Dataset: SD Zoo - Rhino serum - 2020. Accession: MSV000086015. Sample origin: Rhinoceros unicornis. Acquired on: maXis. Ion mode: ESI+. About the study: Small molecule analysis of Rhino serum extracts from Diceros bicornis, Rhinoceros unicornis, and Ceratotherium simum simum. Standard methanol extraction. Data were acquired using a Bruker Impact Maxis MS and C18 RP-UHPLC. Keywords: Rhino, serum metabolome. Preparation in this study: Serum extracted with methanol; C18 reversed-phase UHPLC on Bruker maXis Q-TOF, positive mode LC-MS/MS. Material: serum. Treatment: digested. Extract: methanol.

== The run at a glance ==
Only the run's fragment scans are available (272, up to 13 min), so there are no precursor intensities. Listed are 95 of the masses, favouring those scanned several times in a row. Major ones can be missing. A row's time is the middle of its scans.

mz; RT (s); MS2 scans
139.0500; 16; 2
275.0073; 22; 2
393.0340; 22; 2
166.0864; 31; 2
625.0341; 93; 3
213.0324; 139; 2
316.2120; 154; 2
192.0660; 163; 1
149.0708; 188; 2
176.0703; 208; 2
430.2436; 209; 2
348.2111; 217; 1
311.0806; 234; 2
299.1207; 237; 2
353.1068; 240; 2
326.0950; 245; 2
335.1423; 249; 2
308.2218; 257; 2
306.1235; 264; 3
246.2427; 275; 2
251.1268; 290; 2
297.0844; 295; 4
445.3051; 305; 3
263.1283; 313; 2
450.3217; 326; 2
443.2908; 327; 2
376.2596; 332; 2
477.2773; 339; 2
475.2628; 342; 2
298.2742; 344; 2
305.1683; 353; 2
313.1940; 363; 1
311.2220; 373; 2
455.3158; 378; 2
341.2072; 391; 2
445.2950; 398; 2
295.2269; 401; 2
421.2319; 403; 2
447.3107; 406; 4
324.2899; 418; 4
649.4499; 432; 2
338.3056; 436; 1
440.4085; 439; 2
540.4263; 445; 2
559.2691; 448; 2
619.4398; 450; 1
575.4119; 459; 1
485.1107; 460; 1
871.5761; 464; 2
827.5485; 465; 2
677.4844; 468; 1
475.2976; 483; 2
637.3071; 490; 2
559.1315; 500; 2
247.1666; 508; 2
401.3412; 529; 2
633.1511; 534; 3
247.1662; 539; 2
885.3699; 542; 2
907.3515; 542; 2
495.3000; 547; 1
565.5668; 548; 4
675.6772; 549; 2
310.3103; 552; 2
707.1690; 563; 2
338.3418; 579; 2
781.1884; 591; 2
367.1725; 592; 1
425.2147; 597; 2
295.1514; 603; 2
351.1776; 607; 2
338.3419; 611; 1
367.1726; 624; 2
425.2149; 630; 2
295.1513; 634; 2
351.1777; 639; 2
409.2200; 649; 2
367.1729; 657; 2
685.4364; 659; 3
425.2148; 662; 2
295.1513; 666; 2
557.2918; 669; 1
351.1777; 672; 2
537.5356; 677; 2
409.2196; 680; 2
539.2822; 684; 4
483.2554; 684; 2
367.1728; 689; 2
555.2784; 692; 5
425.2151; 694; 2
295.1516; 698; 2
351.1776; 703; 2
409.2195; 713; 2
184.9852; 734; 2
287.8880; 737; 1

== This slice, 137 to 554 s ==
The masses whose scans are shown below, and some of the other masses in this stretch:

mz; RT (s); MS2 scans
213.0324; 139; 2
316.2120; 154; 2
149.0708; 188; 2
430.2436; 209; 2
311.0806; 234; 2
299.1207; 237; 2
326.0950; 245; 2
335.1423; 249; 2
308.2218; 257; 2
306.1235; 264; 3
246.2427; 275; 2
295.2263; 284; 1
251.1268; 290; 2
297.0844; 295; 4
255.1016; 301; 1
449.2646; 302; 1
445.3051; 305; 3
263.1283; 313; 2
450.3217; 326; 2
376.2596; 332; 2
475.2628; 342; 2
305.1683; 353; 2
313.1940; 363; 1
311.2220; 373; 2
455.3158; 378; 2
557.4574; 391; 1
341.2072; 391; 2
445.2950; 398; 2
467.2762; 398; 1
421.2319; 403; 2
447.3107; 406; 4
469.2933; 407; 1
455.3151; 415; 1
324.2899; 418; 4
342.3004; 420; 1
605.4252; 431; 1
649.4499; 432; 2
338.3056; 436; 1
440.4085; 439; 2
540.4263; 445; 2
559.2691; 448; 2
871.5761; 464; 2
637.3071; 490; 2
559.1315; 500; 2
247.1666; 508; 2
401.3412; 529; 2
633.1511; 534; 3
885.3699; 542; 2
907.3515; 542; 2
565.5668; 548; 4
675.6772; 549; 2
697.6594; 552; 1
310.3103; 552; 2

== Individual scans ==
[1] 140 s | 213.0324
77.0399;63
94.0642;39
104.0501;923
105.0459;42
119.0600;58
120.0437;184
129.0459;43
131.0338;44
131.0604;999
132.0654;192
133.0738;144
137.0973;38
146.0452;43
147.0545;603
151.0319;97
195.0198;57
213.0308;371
Best ion formula, uncertain: C8H9N2O3S+. The call may need more than this one scan. (p = 0.72).
Annotated peaks:
213.0308 precursor
151.0319 C7H7N2S+ (CH2O3 lost)
147.0545 C8H7N2O+ (H2O2S lost)
131.0604 C8H7N2+ (H2O3S lost)
129.0459 C8H5N2+
120.0437 C7H6NO+ (CH3NO2S lost)
119.0600 C7H7N2+ (CH2O3S lost)
104.0501 C7H6N+
Possible structures for C8H8N2O3S [M+H]+ (probability):
6-methyl-1H-benzimidazole-2-sulfonic acid, Cc1ccc2nc(S(=O)(=O)O)[nH]c2c1 13%
4-methyl-1H-benzimidazole-2-sulfonic acid, Cc1cccc2[nH]c(S(=O)(=O)O)nc12 4%
something else 83%

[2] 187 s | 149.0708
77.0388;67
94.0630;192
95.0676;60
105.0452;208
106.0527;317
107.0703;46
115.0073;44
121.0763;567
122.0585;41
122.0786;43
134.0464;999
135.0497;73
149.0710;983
Best ion formula, uncertain: C8H9N2O+. The call may need more than this one scan.

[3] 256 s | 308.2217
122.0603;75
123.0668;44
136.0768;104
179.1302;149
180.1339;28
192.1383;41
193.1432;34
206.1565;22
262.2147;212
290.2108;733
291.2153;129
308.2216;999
Likely formula C18H29NO3 ([M+H]+, ion C18H30NO3+). This scan alone may not settle the call. (p = 0.91).
Annotated peaks:
308.2216 precursor
290.2108 C18H28NO2+ (H2O lost)
192.1383 C12H18NO+
179.1302 C11H17NO+•
136.0768 C8H10NO+
122.0603 C7H8NO+
Possible structures for C18H29NO3 [M+H]+ (probability):
1-hydroxy-12-(5-hydroxy-6-methylpyridin-2-yl)dodecan-6-one, Cc1nc(CCCCCCC(=O)CCCCCO)ccc1O 5%
12-(4-hydroxyanilino)dodecanoic acid, O=C(O)CCCCCCCCCCCNc1ccc(O)cc1 3%
O=C(O)CC1(CN2CC3(CCCCC3)CC2=O)CCCCC1 3%
something else 89%

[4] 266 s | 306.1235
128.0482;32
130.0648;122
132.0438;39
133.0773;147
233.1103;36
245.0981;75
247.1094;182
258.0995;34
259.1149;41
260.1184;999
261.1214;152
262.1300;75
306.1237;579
Mass differences fit CH2O2 to 260.1184. Small ions: 130.0648 C9H8N+. Candidate ion formulas, none certain: C9H26NO6P2+, score 0.13. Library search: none.

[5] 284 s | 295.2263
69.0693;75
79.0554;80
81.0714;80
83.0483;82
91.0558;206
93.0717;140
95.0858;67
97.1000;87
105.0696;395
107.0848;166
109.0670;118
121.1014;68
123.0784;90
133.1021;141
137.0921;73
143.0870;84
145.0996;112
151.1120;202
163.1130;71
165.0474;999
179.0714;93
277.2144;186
The ion is C18H31O3+. This scan alone may not settle the call. Some main peaks are unassigned, so the spectrum may be mixed.

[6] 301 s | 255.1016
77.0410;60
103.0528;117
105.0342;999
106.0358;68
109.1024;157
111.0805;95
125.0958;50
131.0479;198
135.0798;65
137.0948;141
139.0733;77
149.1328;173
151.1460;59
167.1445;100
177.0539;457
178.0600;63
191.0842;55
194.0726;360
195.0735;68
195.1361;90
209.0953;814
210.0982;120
The ion is C16H15O3+. This scan alone may not settle the call.

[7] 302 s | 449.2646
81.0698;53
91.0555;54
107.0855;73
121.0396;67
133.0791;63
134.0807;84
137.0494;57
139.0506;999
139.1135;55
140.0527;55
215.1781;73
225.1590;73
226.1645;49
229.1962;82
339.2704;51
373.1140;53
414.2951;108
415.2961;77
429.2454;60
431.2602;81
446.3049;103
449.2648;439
Small ions: 139.0506 C6H7N2O2+, 134.0807 C5H12NO3+, 107.0855 C8H11+, 81.0698 C6H9+. No formula scored well. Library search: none.

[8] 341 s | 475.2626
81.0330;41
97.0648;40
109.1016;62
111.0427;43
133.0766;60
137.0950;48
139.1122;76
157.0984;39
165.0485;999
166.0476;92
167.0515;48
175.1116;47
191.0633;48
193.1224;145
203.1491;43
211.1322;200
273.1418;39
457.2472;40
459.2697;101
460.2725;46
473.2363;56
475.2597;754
Small ions: 139.1122 C9H15O+, 133.0766 C8H9N2+, 109.1016 C8H13+. No formula scored well. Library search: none.

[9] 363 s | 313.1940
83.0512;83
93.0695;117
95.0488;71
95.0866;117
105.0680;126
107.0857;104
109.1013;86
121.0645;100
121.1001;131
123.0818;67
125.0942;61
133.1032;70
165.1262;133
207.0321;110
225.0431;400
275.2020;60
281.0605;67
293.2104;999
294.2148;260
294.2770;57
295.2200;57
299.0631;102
Small ions: 109.1013 C8H13+, 107.0857 C8H11+, 93.0695 C7H9+. No formula scored well. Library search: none.

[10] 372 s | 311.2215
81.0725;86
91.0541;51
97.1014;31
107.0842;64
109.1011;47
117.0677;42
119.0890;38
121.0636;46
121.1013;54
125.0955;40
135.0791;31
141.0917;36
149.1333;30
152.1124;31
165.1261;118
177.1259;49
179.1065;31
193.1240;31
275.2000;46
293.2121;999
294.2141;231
Likely formula C18H30O4 ([M+H]+, ion C18H31O4+). (p = 0.77).
Annotated peaks:
293.2121 C18H29O3+ (H2O lost)
275.2000 C18H27O2+ (2 H2O lost)
125.0955 C8H13O+
121.1013 C9H13+
109.1011 C8H13+
91.0541 C7H7+

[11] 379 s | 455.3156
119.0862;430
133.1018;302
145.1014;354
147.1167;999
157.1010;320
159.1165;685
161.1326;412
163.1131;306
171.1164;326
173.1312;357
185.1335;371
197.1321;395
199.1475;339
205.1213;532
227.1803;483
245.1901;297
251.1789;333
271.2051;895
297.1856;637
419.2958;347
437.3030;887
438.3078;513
Best ion formula, uncertain: C29H43O4+. (p = 0.57).
Annotated peaks:
419.2958 C29H39O2+ (2 H2O lost)
297.1856 C20H25O2+
271.2051 C19H27O+
251.1789 C19H23+
245.1901 C17H25O+
227.1803 C17H23+
199.1475 C15H19+
197.1321 C15H17+
185.1335 C14H17+
171.1164 C13H15+
161.1326 C12H17+
159.1165 C12H15+
157.1010 C12H13+
147.1167 C11H15+
145.1014 C11H13+
133.1018 C10H13+
119.0862 C9H11+

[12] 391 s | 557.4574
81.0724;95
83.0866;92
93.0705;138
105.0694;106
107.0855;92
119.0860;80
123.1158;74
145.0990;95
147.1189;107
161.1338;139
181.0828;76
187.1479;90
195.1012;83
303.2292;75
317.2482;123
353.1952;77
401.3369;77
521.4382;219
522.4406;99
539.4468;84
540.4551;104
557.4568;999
Best ion formula, uncertain: C36H61O4+. (p = 0.83).
Annotated peaks:
557.4568 precursor
540.4551 C36H60O3+•
539.4468 C36H59O3+ (H2O lost)
521.4382 C36H57O2+ (2 H2O lost)
317.2482 C21H33O2+
195.1012 C11H15O3+
187.1479 C14H19+
119.0860 C9H11+
107.0855 C8H11+
105.0694 C8H9+
93.0705 C7H9+
83.0866 C6H11+

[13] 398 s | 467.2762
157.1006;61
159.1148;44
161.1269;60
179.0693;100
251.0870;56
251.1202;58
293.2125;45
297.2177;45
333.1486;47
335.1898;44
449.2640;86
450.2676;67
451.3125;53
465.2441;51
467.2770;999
The ion is C27H40NaO5+. Another ion of the same compound would help confirm this.

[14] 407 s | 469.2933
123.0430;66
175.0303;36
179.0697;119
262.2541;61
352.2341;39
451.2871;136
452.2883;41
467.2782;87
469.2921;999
The ion is C27H42NaO5+. This scan alone may not settle the call.

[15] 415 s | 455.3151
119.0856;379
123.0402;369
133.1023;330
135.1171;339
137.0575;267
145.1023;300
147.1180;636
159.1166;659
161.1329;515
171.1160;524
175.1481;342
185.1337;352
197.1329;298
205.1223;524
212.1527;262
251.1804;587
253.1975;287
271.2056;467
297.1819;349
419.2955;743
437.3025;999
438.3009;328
The ion is C29H43O4+. (p = 0.98).
Annotated peaks:
419.2955 C29H39O2+ (2 H2O lost)
271.2056 C19H27O+
251.1804 C19H23+
205.1223 C13H17O2+
197.1329 C15H17+
185.1337 C14H17+
175.1481 C13H19+
161.1329 C12H17+
159.1166 C12H15+
147.1180 C11H15+
145.1023 C11H13+
135.1171 C10H15+
133.1023 C10H13+
119.0856 C9H11+

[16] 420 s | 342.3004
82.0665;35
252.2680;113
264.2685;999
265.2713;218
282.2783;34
Probably Cer 20:1;O2, C20H39NO3, as [M+H]+. (p = 0.78).
Annotated peaks:
264.2685 C18H34N+ (C2H6O3 lost)
252.2680 C17H34N+ (C3H6O3 lost)

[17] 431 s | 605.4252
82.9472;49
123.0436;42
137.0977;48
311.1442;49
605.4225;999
Best ion formula, uncertain: C30H62NaO10+. This scan alone may not settle the call.

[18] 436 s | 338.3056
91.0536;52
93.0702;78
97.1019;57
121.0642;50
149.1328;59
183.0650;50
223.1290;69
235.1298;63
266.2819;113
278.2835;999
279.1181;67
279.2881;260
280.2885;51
Probably Cer 21:1;O2, C21H41NO3, as [M+H-H2O]+. (p = 0.78).
Annotated peaks:
278.2835 C19H36N+ (C2H4O2 lost)
149.1328 C11H17+
121.0642 C8H9O+
97.1019 C7H13+
93.0702 C7H9+
91.0536 C7H7+

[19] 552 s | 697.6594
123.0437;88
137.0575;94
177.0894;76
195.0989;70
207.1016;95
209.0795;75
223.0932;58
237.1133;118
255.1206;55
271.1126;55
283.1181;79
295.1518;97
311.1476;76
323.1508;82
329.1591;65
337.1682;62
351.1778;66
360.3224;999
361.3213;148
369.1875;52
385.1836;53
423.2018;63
The ion is C44H86N2NaO2+. Another ion of the same compound would help confirm this.

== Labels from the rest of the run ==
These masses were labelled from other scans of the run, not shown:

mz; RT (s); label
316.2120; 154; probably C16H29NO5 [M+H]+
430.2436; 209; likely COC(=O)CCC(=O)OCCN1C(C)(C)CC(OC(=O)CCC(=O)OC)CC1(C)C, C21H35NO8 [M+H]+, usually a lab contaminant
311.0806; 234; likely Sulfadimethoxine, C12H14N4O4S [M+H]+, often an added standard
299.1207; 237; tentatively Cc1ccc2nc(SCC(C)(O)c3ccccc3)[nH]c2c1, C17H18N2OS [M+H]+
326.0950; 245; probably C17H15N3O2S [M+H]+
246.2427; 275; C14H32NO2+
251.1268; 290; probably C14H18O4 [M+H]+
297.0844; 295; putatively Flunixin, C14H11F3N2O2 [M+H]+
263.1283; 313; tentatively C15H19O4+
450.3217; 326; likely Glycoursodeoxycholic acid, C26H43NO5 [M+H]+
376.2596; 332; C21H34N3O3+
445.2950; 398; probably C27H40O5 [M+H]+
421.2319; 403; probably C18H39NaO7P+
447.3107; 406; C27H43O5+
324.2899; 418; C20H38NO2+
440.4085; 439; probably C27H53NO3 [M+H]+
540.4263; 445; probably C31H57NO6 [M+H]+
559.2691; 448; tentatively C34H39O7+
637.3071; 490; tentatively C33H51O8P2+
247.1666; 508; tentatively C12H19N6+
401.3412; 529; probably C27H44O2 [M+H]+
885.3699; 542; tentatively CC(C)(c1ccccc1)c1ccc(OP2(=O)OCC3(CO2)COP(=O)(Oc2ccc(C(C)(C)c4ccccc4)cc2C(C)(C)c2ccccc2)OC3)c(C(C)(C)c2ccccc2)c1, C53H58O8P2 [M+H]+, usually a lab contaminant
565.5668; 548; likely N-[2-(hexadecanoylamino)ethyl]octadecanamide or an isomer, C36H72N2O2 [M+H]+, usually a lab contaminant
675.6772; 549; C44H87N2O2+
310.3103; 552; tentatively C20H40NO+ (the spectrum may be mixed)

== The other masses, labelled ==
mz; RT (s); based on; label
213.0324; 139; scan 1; tentatively C8H9N2O3S+
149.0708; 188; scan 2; tentatively C8H9N2O+
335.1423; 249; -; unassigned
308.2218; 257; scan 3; probably C18H29NO3 [M+H]+
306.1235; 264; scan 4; unassigned
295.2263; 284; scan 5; probably C18H31O3+ (the spectrum may be mixed)
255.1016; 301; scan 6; probably C16H15O3+
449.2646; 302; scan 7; unassigned
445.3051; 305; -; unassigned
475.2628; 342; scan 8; unassigned
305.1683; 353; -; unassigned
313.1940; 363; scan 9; unassigned
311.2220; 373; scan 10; probably C18H30O4 [M+H]+
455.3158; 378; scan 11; tentatively C29H43O4+
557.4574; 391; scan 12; tentatively C36H61O4+
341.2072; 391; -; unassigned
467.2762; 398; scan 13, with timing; probably [M+Na]+ of the molecule that gives 445.2950 (C27H40O5)
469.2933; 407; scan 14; probably C27H42NaO5+
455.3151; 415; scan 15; C29H43O4+
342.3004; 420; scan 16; likely Cer 20:1;O2, C20H39NO3 [M+H]+
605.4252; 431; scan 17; tentatively C30H62NaO10+
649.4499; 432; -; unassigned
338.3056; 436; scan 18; likely Cer 21:1;O2, C21H41NO3 [M+H-H2O]+
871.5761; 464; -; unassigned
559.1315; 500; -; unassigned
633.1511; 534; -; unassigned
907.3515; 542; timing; probably [M+Na]+ of the molecule that gives 885.3699 (C53H58O8P2), usually a lab contaminant
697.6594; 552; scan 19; probably C44H86N2NaO2+

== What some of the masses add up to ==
- At 398 s, 2 masses probably come from one molecule, C27H40O5: 445.2950 [M+H]+ and 467.2762 [M+Na]+.
- At 542 s, 2 masses probably come from one molecule, tentatively CC(C)(c1ccccc1)c1ccc(OP2(=O)OCC3(CO2)COP(=O)(Oc2ccc(C(C)(C)c4ccccc4)cc2C(C)(C)c2ccccc2)OC3)c(C(C)(C)c2ccccc2)c1 (C53H58O8P2), usually a lab contaminant: 885.3699 [M+H]+ and 907.3515 [M+Na]+.